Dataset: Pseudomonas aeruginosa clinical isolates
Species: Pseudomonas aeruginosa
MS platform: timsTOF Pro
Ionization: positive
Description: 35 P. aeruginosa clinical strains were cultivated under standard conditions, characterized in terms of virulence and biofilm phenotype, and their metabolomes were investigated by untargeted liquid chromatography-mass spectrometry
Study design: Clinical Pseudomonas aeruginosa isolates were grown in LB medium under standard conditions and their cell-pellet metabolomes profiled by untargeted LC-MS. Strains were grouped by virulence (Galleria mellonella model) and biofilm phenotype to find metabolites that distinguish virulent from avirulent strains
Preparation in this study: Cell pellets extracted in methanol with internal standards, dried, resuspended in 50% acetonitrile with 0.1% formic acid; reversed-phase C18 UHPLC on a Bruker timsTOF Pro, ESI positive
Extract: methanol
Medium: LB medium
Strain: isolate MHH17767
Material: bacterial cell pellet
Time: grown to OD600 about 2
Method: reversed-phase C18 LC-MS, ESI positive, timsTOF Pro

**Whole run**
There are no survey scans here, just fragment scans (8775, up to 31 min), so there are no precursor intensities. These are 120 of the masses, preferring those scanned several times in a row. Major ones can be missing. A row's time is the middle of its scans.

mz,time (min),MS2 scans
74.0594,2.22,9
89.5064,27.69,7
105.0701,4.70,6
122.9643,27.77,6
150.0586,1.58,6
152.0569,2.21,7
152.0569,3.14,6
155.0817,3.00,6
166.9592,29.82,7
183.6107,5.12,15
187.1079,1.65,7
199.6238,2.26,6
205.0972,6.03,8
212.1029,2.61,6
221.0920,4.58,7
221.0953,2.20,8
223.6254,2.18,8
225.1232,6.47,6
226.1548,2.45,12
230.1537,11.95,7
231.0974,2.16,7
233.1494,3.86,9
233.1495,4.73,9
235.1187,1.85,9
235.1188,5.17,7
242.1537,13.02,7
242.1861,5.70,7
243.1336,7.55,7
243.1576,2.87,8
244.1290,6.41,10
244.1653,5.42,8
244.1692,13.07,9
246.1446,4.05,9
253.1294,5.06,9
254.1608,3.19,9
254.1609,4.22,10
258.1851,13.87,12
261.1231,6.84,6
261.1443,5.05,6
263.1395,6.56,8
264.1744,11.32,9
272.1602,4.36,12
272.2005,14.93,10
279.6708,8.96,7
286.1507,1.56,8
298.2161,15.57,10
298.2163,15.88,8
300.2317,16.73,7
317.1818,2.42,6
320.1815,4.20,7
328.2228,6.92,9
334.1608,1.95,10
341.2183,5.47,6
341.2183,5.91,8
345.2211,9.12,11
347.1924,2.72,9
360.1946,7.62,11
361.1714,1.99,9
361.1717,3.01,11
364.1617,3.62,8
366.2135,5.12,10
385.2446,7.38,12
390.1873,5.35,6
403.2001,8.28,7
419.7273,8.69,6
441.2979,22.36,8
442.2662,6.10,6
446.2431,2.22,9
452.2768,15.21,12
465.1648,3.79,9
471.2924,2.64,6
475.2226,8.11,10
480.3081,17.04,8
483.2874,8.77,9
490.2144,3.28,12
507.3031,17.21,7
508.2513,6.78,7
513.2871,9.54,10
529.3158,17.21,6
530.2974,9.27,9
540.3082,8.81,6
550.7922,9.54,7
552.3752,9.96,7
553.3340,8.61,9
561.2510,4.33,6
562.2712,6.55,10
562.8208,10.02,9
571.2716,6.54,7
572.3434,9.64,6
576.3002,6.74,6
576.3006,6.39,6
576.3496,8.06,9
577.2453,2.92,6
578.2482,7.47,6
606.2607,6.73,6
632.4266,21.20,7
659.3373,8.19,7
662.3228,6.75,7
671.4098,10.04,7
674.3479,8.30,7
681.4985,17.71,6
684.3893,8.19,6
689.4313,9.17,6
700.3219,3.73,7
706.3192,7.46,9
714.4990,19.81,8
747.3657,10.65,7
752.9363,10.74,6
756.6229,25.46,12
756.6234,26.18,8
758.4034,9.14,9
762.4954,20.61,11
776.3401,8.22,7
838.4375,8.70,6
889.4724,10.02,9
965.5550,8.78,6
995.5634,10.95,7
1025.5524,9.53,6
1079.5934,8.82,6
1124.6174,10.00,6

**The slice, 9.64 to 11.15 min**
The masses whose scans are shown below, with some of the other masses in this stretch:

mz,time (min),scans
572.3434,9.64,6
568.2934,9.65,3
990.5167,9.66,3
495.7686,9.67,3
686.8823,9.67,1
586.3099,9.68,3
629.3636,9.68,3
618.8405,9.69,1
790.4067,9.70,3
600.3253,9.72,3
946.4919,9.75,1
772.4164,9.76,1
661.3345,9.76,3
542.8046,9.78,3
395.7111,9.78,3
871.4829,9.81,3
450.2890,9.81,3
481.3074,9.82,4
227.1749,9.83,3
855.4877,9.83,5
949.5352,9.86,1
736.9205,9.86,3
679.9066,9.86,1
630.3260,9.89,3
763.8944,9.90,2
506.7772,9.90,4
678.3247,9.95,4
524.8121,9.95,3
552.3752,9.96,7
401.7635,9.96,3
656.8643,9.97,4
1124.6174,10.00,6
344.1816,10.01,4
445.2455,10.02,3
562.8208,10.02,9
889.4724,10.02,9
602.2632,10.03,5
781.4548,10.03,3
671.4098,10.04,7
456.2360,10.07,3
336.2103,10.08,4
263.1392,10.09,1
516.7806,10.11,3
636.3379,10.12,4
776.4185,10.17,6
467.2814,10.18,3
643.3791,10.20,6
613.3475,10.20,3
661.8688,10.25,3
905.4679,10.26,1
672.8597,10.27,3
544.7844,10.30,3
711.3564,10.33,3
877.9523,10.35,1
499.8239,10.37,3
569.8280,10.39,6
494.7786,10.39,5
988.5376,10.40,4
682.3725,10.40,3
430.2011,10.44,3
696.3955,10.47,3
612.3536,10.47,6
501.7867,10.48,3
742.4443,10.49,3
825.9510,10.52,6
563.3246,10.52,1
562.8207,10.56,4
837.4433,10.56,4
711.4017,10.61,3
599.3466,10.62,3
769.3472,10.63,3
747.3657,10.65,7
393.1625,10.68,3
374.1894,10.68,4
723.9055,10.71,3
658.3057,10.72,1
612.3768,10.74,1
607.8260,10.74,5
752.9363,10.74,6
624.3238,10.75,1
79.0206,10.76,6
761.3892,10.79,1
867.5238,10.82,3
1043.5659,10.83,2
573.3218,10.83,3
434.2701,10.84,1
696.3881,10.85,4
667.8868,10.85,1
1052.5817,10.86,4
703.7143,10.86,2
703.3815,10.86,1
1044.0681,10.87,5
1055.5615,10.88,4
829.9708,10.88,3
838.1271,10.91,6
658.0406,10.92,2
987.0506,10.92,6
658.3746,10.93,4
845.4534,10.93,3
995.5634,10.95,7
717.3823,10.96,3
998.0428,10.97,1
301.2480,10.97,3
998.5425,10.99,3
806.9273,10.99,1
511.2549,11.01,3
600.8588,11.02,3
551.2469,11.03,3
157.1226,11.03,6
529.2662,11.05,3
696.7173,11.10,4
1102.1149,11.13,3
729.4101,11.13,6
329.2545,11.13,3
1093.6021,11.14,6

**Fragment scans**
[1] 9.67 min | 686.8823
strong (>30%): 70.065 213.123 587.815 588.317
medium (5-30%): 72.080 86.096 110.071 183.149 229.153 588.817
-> Low-mass fragments fit 86.096 C5H12N+, 72.080 C4H10N+, 70.065 C4H8N+. Formula: undetermined. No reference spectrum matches.

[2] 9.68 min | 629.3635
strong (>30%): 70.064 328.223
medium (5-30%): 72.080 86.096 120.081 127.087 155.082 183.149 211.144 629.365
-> Likely formula C32H48N6O7 ([M+H]+, ion C32H49N6O7+). Class: Polypeptides.
Candidates for C32H48N6O7 [M+H]+, with the chance of each: 0.44 CCC(C)C(NC(=O)C1CCCN1C(=O)C(Cc1ccccc1)NC(=O)C1CCCN1C(=O)CN)C(=O)NC(C(=O)O)C(C)C | 0.07 CC(C)CC(NC(=O)C1CCCN1C(=O)C(Cc1ccccc1)NC(=O)C1CCCN1C(=O)CN)C(=O)NC(C(=O)O)C(C)C (in silico) | 0.49 other
Peak formulas, by exact mass: 70.064 = C4H8N+ | 72.080 = C4H10N+ | 86.096 = C5H12N+ | 120.081 = C8H10N+ | 127.087 = C6H11N2O+ | 155.082 = C7H11N2O2+ | 183.149 = C10H19N2O+ | 211.144 = C11H19N2O2+ | 328.223 = C16H30N3O4+ | 629.365 = precursor

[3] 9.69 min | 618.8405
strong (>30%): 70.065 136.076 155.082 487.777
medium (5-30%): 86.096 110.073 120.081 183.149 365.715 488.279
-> Low-mass fragments fit 136.076 C8H10NO+, 120.081 C8H10N+, 86.096 C5H12N+, 70.065 C4H8N+. Formula: undetermined. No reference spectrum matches.

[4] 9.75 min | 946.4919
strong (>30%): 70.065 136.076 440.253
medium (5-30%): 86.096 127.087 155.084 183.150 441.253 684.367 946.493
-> Low-mass fragments fit 127.087 C6H11N2O+, 86.096 C5H12N+, 70.065 C4H8N+. Formula: undetermined. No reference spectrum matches.

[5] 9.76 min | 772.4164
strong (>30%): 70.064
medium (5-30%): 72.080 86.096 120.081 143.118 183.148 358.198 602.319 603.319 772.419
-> Low-mass fragments fit 120.081 C8H10N+, 72.080 C4H10N+. Formula: undetermined. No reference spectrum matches.

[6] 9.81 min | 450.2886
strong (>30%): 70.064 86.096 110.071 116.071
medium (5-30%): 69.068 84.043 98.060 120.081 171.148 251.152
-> Low-mass fragments fit 120.081 C8H10N+, 116.071 C5H10NO2+, 110.071 C5H8N3+, 86.096 C5H12N+, 70.064 C4H8N+. Formula: undetermined. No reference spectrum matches.

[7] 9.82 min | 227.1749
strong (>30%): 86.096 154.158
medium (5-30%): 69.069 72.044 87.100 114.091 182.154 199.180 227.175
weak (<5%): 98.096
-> The ion is C12H23N2O2+. Class: Carboxylic acids and derivatives.
Peak formulas, by exact mass: 69.069 = C5H9+ | 72.044 = C3H6NO+ | 86.096 = C5H12N+ | 98.096 = C6H12N+ | 114.091 = C6H12NO+ | 154.158 = C10H20N+ (C2H3NO2 lost) | 182.154 = C11H20NO+ (CH3NO lost) | 199.180 = C11H23N2O+ (CO lost) | 227.175 = precursor

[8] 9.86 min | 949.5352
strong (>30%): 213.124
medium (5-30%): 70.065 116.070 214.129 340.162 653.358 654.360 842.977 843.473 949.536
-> Low-mass fragments fit 116.070 C5H10NO2+, 70.065 C4H8N+. Formula: undetermined. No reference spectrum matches.

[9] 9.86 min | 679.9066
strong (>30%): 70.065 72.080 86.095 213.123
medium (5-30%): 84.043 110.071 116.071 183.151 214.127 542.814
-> Low-mass fragments fit 116.071 C5H10NO2+, 110.071 C5H8N3+, 70.065 C4H8N+. Formula: undetermined. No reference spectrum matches.

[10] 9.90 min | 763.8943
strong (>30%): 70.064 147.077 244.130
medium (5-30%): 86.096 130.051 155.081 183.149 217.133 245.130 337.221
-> Low-mass fragments fit 147.077 C5H11N2O3+, 86.096 C5H12N+. Formula: undetermined. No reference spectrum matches.

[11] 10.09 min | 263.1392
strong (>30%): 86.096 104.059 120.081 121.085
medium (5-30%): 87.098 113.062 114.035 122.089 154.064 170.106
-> The ion is C14H19N2O3+. Class: Carboxylic acids and derivatives.
Peak formulas, by exact mass: 86.096 = C5H12N+ | 120.081 = C8H10N+ | 121.085 = C5H13O3+ | 154.064 = C11H8N+

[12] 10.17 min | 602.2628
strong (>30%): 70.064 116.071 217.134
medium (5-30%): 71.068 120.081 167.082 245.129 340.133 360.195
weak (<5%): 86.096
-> Likely formula C29H39N5O7S ([M+H]+, ion C29H40N5O7S+). Class: Polypeptides.
Candidates for C29H39N5O7S [M+H]+, with the chance of each: 0.21 CSCCC(NC(=O)C1CCC(=O)N1)C(=O)N1CCCC1C(=O)NC(Cc1ccccc1)C(=O)N1CCCC1C(=O)O (in silico) | 0.79 other
Peak formulas, by exact mass: 70.064 = C4H8N+ | 86.096 = C5H12N+ | 116.071 = C5H10NO2+ | 120.081 = C8H10N+ | 167.082 = C8H11N2O2+ | 217.134 = C13H17N2O+ | 245.129 = C14H17N2O2+ | 340.133 = C15H22N3O4S+

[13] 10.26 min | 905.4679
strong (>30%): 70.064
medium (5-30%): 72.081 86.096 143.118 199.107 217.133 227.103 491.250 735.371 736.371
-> Low-mass fragments fit 86.096 C5H12N+, 72.081 C4H10N+, 70.064 C4H8N+. Formula: undetermined. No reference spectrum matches.

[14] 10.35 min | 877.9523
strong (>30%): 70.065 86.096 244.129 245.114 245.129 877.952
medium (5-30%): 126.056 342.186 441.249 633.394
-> Low-mass fragments fit 126.056 C6H8NO2+, 86.096 C5H12N+, 70.065 C4H8N+. Formula: undetermined. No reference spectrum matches.

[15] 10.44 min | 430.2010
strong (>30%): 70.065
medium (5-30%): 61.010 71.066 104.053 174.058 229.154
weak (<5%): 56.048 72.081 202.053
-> Likely formula C19H31N3O6S ([M+H]+, ion C19H32N3O6S+).
Peak formulas, by exact mass: 61.010 = C2H5S+ | 70.065 = C4H8N+ | 72.081 = C4H10N+ | 104.053 = C4H10NS+ | 174.058 = C7H12NO2S+ | 202.053 = C8H12NO3S+ | 229.154 = C11H21N2O3+

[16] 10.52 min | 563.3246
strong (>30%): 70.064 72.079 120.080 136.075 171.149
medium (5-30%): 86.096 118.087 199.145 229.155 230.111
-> Low-mass fragments fit 120.080 C8H10N+, 118.087 C5H12NO2+, 86.096 C5H12N+, 70.064 C4H8N+. Formula: undetermined. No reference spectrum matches.

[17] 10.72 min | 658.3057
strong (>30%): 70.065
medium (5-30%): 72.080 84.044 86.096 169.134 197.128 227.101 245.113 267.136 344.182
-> Low-mass fragments fit 169.134 C9H17N2O+, 84.044 C4H6NO+, 70.065 C4H8N+. Formula: undetermined. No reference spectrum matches.

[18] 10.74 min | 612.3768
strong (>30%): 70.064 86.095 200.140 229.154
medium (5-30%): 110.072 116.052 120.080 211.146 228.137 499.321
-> Low-mass fragments fit 120.080 C8H10N+. Formula: undetermined. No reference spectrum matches.

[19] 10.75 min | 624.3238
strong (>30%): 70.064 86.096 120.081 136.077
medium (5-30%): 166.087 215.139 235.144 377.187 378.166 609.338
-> Low-mass fragments fit 136.077 C8H10NO+, 120.081 C8H10N+, 86.096 C5H12N+, 70.064 C4H8N+. Formula: undetermined. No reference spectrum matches.

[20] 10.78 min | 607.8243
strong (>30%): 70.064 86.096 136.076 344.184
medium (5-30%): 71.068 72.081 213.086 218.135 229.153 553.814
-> Low-mass fragments fit 136.076 C8H10NO+, 86.096 C5H12N+, 72.081 C4H10N+, 70.064 C4H8N+. Formula: undetermined. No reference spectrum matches.

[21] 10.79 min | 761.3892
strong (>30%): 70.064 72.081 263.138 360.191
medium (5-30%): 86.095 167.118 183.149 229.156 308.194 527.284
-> Low-mass fragments fit 72.081 C4H10N+. Formula: undetermined. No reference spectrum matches.

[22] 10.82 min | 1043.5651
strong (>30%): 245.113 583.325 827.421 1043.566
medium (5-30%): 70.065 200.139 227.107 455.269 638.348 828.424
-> Low-mass fragments fit 70.065 C4H8N+. Formula: undetermined. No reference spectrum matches.

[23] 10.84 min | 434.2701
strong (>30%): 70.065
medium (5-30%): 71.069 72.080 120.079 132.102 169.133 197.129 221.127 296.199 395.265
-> Low-mass fragments fit 72.080 C4H10N+, 70.065 C4H8N+. Formula: undetermined. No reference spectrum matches.

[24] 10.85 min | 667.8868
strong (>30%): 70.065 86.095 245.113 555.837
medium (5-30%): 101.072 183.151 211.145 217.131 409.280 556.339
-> Low-mass fragments fit 101.072 C4H9N2O+, 70.065 C4H8N+. Formula: undetermined. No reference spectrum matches.

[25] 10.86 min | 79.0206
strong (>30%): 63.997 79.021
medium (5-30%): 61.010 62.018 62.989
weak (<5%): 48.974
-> [M+H]+ of C2H6OS, probably Dimethyl sulfoxide, C[S+](C)[O-].
Candidates for C2H6OS [M+H]+, with the chance of each: 0.78 Dimethyl sulfoxide, C[S+](C)[O-] | 0.22 other
Peak formulas, by exact mass: 48.974 = HOS+ (C2H6 lost) | 61.010 = C2H5S+ (H2O lost) | 62.989 = CH3OS+ (CH4 lost) | 79.021 = precursor

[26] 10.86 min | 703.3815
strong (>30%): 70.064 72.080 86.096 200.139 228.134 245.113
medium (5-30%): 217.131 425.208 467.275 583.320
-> Low-mass fragments fit 86.096 C5H12N+, 72.080 C4H10N+. Formula: undetermined. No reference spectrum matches.

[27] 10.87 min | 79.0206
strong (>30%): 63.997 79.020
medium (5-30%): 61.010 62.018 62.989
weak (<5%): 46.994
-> [M+H]+ of C2H6OS, probably Dimethyl sulfoxide, C[S+](C)[O-].
Candidates for C2H6OS [M+H]+, with the chance of each: 0.78 Dimethyl sulfoxide, C[S+](C)[O-] | 0.22 other
Peak formulas, by exact mass: 46.994 = CH3S+ (CH4O lost) | 61.010 = C2H5S+ (H2O lost) | 62.989 = CH3OS+ (CH4 lost) | 79.020 = precursor

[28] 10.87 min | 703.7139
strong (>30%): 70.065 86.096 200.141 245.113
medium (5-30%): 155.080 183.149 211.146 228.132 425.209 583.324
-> Low-mass fragments fit 86.096 C5H12N+, 70.065 C4H8N+. Formula: undetermined. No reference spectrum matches.

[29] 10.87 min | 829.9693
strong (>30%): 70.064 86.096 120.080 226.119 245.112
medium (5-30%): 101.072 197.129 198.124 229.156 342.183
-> Low-mass fragments fit 120.080 C8H10N+, 86.096 C5H12N+, 70.064 C4H8N+. Formula: undetermined. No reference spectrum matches.

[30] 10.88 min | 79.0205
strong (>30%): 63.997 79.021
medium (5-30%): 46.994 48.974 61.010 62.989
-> [M+H]+ of C2H6OS, probably Dimethyl sulfoxide, C[S+](C)[O-].
Candidates for C2H6OS [M+H]+, with the chance of each: 0.78 Dimethyl sulfoxide, C[S+](C)[O-] | 0.22 other
Peak formulas, by exact mass: 48.974 = HOS+ (C2H6 lost) | 61.010 = C2H5S+ (H2O lost) | 79.021 = precursor

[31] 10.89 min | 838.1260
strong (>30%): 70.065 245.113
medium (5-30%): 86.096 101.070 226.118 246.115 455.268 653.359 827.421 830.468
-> Ion formula probably C24H39N7O18P3S+. A better scan would help confirm this.
Peak formulas, by exact mass: 70.065 = C4H8N+ | 86.096 = C5H12N+ | 101.070 = C4H9N2O+

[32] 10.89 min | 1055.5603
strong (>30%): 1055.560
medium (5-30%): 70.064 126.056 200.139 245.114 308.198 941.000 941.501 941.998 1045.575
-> Low-mass fragments fit 126.056 C6H8NO2+, 70.064 C4H8N+. Formula: undetermined. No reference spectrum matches.

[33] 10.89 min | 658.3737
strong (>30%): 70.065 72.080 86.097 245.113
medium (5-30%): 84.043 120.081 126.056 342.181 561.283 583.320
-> Low-mass fragments fit 126.056 C6H8NO2+, 120.081 C8H10N+, 86.097 C5H12N+, 72.080 C4H10N+, 70.065 C4H8N+. Formula: undetermined. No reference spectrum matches.

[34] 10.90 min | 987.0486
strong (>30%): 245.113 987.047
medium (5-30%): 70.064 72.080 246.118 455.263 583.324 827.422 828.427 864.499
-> Low-mass fragments fit 72.080 C4H10N+, 70.064 C4H8N+. Formula: undetermined. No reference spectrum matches.

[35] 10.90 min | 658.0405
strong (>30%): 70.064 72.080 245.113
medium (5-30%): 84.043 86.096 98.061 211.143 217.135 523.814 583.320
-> Low-mass fragments fit 98.061 C5H8NO+, 86.096 C5H12N+, 72.080 C4H10N+, 70.064 C4H8N+. Formula: undetermined. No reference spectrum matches.

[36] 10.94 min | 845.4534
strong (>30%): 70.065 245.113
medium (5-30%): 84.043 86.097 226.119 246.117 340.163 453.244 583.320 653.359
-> Ion formula probably C44H61N8O9+.
Peak formulas, by exact mass: 70.065 = C4H8N+ | 86.097 = C5H12N+ | 226.119 = C10H16N3O3+ | 245.113 = C10H17N2O5+ | 340.163 = C14H22N5O5+

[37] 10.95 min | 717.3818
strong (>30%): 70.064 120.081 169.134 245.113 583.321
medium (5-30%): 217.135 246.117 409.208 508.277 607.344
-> Low-mass fragments fit 169.134 C9H17N2O+, 120.081 C8H10N+. Formula: undetermined. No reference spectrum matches.

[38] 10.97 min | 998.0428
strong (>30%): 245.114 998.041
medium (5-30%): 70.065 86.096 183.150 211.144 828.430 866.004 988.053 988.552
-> Mass differences fit C5H8O4 to 866.004. Low-mass fragments fit 86.096 C5H12N+, 70.065 C4H8N+. Formula: undetermined. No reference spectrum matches.

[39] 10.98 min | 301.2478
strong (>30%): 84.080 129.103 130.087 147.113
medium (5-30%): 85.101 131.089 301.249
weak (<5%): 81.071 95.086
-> [M+H]+ of Lys-C10:0 (C16H32N2O3); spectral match. CCCCCCCCCC(=O)NC(CCCCN)C(=O)O The isomer C10:0 N-Acyl Lysine (CCCCCCCCCC(=O)NCCCCC(N)C(=O)O) fits about as well.
Peak formulas, by exact mass: 81.071 = C6H9+ | 84.080 = C5H10N+ | 85.101 = C6H13+ | 95.086 = C7H11+ | 129.103 = C6H13N2O+ | 130.087 = C6H12NO2+ | 147.113 = C6H15N2O2+ | 301.249 = precursor

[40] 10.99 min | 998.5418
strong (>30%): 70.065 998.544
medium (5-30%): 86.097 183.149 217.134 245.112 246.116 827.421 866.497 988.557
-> Mass differences fit C5H8O4 to 866.497. Low-mass fragments fit 86.097 C5H12N+, 70.065 C4H8N+. Formula: undetermined. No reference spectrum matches.

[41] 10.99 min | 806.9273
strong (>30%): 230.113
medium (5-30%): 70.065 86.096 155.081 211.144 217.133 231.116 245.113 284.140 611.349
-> Low-mass fragments fit 86.096 C5H12N+, 70.065 C4H8N+. Formula: undetermined. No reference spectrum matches.

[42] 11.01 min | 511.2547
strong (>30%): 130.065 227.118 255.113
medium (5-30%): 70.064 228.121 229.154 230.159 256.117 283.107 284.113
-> Likely formula C27H34N4O6 ([M+H]+, ion C27H35N4O6+).
Peak formulas, by exact mass: 70.064 = C4H8N+ | 130.065 = C9H8N+ | 227.118 = C14H15N2O+ | 229.154 = C11H21N2O3+ | 255.113 = C15H15N2O2+ | 283.107 = C16H15N2O3+ | 284.113 = C13H18NO6+

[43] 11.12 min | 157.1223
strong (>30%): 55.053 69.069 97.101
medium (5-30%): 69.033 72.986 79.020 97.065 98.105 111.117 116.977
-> Likely formula C9H16O2 ([M+H]+, ion C9H17O2+). Class: Lactones.
Peak formulas, by exact mass: 55.053 = C4H7+ | 69.033 = C4H5O+ (C5H12O lost) | 69.069 = C5H9+ (C4H8O2 lost) | 97.065 = C6H9O+ (C3H8O lost) | 97.101 = C7H13+ (C2H4O2 lost) | 111.117 = C8H15+ (CH2O2 lost)

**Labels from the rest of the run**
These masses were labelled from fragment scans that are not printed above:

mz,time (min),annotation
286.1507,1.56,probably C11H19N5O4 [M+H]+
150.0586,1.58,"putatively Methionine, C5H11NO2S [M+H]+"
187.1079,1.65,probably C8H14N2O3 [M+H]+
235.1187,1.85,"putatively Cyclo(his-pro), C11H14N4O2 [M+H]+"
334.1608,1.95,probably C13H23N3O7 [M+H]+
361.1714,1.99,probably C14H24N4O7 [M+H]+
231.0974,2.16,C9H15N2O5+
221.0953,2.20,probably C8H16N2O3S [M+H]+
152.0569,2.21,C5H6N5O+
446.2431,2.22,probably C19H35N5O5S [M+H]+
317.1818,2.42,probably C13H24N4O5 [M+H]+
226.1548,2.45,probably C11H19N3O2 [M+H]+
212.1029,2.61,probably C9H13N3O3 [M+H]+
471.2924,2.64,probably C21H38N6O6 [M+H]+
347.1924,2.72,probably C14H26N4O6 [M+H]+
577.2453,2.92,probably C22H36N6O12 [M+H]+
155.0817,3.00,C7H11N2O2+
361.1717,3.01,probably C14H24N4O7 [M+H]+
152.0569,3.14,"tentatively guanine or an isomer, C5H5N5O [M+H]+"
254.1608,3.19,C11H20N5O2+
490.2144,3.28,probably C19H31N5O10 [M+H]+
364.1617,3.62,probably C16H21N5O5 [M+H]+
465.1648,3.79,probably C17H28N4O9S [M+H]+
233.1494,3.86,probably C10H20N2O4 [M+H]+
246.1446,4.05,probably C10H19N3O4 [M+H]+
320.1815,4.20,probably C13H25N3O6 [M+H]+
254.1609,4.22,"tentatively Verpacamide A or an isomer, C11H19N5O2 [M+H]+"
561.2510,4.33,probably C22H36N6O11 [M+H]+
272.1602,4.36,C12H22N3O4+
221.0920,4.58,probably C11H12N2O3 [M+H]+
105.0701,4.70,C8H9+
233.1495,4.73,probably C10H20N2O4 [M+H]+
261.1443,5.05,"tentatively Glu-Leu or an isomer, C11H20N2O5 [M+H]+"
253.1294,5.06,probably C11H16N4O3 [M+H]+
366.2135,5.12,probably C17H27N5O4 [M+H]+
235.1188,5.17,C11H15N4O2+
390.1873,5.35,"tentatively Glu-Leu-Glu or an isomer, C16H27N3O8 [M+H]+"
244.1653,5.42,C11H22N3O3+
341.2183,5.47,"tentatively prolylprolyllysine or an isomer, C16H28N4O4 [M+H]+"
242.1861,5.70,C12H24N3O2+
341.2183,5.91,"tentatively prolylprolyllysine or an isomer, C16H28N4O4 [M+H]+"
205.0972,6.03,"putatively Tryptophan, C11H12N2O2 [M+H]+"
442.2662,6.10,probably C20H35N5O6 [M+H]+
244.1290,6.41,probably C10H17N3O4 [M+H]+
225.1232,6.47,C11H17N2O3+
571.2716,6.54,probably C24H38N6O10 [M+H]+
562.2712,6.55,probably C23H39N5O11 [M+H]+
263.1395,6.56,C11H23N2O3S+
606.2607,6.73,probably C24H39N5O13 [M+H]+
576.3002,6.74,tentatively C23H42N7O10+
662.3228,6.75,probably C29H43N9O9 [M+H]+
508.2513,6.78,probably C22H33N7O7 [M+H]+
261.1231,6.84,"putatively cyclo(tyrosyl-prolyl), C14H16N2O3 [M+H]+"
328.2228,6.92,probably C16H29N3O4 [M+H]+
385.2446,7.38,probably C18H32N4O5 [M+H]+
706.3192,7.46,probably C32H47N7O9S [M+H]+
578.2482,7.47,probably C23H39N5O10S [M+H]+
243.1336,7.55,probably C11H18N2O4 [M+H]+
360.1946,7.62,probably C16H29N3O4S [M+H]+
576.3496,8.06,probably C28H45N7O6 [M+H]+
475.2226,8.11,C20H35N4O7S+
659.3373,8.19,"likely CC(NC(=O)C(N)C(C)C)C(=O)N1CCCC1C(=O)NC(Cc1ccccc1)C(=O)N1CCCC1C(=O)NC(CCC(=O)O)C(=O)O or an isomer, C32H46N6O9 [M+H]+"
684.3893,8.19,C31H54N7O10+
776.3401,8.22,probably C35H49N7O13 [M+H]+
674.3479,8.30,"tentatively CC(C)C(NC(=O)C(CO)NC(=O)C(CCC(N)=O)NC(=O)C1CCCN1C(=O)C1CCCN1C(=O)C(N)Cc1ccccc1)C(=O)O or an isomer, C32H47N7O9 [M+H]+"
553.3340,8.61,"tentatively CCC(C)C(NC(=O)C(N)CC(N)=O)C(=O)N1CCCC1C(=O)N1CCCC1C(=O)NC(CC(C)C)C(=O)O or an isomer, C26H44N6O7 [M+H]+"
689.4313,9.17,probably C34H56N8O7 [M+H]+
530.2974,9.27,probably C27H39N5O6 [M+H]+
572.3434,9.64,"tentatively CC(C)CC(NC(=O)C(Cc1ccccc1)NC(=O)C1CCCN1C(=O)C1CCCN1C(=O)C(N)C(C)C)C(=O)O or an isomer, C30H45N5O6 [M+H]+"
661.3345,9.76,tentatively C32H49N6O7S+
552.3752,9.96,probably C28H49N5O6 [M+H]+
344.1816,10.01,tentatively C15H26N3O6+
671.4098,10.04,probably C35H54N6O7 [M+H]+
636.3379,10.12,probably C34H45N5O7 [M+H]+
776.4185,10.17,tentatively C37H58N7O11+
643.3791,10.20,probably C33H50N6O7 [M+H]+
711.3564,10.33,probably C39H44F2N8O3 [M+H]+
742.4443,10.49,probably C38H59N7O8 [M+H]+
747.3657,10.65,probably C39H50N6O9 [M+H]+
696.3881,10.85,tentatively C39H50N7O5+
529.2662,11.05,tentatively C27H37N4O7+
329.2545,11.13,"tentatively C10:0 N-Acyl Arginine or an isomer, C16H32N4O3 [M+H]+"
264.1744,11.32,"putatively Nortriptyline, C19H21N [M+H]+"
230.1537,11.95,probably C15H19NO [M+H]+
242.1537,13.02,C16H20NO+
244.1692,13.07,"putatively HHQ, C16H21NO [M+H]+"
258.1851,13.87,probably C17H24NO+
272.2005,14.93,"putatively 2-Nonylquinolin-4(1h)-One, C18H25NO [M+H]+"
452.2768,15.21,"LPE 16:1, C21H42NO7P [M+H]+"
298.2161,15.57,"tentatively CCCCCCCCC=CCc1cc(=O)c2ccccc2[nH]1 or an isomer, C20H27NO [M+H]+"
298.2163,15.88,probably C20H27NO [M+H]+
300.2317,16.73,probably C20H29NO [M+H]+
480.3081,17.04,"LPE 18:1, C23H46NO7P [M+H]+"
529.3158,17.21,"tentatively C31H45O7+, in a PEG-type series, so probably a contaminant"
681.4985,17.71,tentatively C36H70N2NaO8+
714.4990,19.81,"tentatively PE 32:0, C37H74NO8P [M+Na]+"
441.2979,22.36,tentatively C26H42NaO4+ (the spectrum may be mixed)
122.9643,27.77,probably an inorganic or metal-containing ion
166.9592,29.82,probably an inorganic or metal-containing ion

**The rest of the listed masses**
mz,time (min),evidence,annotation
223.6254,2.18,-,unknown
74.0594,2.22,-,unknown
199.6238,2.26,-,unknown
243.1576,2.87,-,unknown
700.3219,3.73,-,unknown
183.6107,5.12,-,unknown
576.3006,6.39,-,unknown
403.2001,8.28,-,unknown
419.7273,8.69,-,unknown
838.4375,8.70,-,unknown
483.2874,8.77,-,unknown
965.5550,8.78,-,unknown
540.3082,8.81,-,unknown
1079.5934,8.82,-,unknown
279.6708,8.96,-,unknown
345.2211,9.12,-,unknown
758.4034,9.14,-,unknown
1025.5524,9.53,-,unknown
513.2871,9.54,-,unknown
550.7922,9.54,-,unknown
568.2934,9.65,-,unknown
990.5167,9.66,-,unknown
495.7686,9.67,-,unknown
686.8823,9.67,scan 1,unknown
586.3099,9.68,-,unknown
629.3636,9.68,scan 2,probably C32H48N6O7 [M+H]+
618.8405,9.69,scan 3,unknown
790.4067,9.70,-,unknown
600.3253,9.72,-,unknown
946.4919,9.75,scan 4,unknown
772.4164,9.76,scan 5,unknown
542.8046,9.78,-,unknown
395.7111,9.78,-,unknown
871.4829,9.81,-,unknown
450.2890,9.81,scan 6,unknown
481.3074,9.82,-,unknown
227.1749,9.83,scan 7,C12H23N2O2+
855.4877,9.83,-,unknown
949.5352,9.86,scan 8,unknown
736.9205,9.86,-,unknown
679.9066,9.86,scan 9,unknown
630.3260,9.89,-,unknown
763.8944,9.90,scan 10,unknown
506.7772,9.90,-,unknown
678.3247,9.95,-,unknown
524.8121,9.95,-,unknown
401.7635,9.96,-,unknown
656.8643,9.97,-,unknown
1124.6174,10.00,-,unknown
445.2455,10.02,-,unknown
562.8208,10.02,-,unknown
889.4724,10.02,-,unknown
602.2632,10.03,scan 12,probably C29H39N5O7S [M+H]+
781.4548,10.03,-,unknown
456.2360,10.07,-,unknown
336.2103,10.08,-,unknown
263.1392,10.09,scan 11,C14H19N2O3+
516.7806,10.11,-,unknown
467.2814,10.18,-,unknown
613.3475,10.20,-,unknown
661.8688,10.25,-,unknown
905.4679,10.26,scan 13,unknown
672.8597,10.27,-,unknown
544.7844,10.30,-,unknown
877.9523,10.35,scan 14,unknown
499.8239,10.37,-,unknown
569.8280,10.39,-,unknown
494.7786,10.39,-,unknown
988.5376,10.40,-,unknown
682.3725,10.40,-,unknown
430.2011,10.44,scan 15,probably C19H31N3O6S [M+H]+
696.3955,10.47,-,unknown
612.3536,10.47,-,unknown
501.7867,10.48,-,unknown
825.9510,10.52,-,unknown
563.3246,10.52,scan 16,unknown
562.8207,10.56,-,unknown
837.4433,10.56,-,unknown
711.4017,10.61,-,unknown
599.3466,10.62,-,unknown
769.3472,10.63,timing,probably [M+Na]+ of the molecule that gives 747.3657 (C39H50N6O9)
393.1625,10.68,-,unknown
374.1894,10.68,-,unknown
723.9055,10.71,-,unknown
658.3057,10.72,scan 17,unknown
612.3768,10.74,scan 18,unknown
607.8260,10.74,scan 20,unknown
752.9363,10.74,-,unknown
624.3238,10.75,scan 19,unknown
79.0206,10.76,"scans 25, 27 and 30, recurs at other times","likely Dimethyl sulfoxide, C2H6OS [M+H]+, usually a lab contaminant (perhaps background, or a peak's tail)"
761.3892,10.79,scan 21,unknown
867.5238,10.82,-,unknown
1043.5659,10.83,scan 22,unknown
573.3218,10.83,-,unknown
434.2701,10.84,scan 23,unknown
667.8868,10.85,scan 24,unknown
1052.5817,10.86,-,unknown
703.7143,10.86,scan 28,unknown
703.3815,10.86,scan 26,unknown
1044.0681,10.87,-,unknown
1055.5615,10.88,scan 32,unknown
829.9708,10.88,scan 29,unknown
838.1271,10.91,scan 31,tentatively C24H39N7O18P3S+
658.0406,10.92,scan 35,unknown
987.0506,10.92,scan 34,unknown
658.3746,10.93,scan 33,unknown
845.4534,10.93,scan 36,tentatively C44H61N8O9+
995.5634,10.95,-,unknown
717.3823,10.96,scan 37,unknown
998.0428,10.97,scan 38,unknown
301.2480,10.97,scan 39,"putatively Lys-C10:0 or an isomer, C16H32N2O3 [M+H]+"
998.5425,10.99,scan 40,unknown
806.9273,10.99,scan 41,unknown
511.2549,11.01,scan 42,probably C27H34N4O6 [M+H]+
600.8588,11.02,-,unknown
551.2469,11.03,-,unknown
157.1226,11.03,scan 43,probably C9H16O2 [M+H]+
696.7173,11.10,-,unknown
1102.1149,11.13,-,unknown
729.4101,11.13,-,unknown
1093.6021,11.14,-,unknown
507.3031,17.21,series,"probably an ethoxylated polymer, in a series with steps of C2H4O"
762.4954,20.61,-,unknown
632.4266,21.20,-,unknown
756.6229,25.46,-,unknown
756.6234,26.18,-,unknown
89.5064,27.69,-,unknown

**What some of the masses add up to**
- At 10.65 min, 2 masses probably come from one molecule, C39H50N6O9: 747.3657 [M+H]+ and 769.3472 [M+Na]+.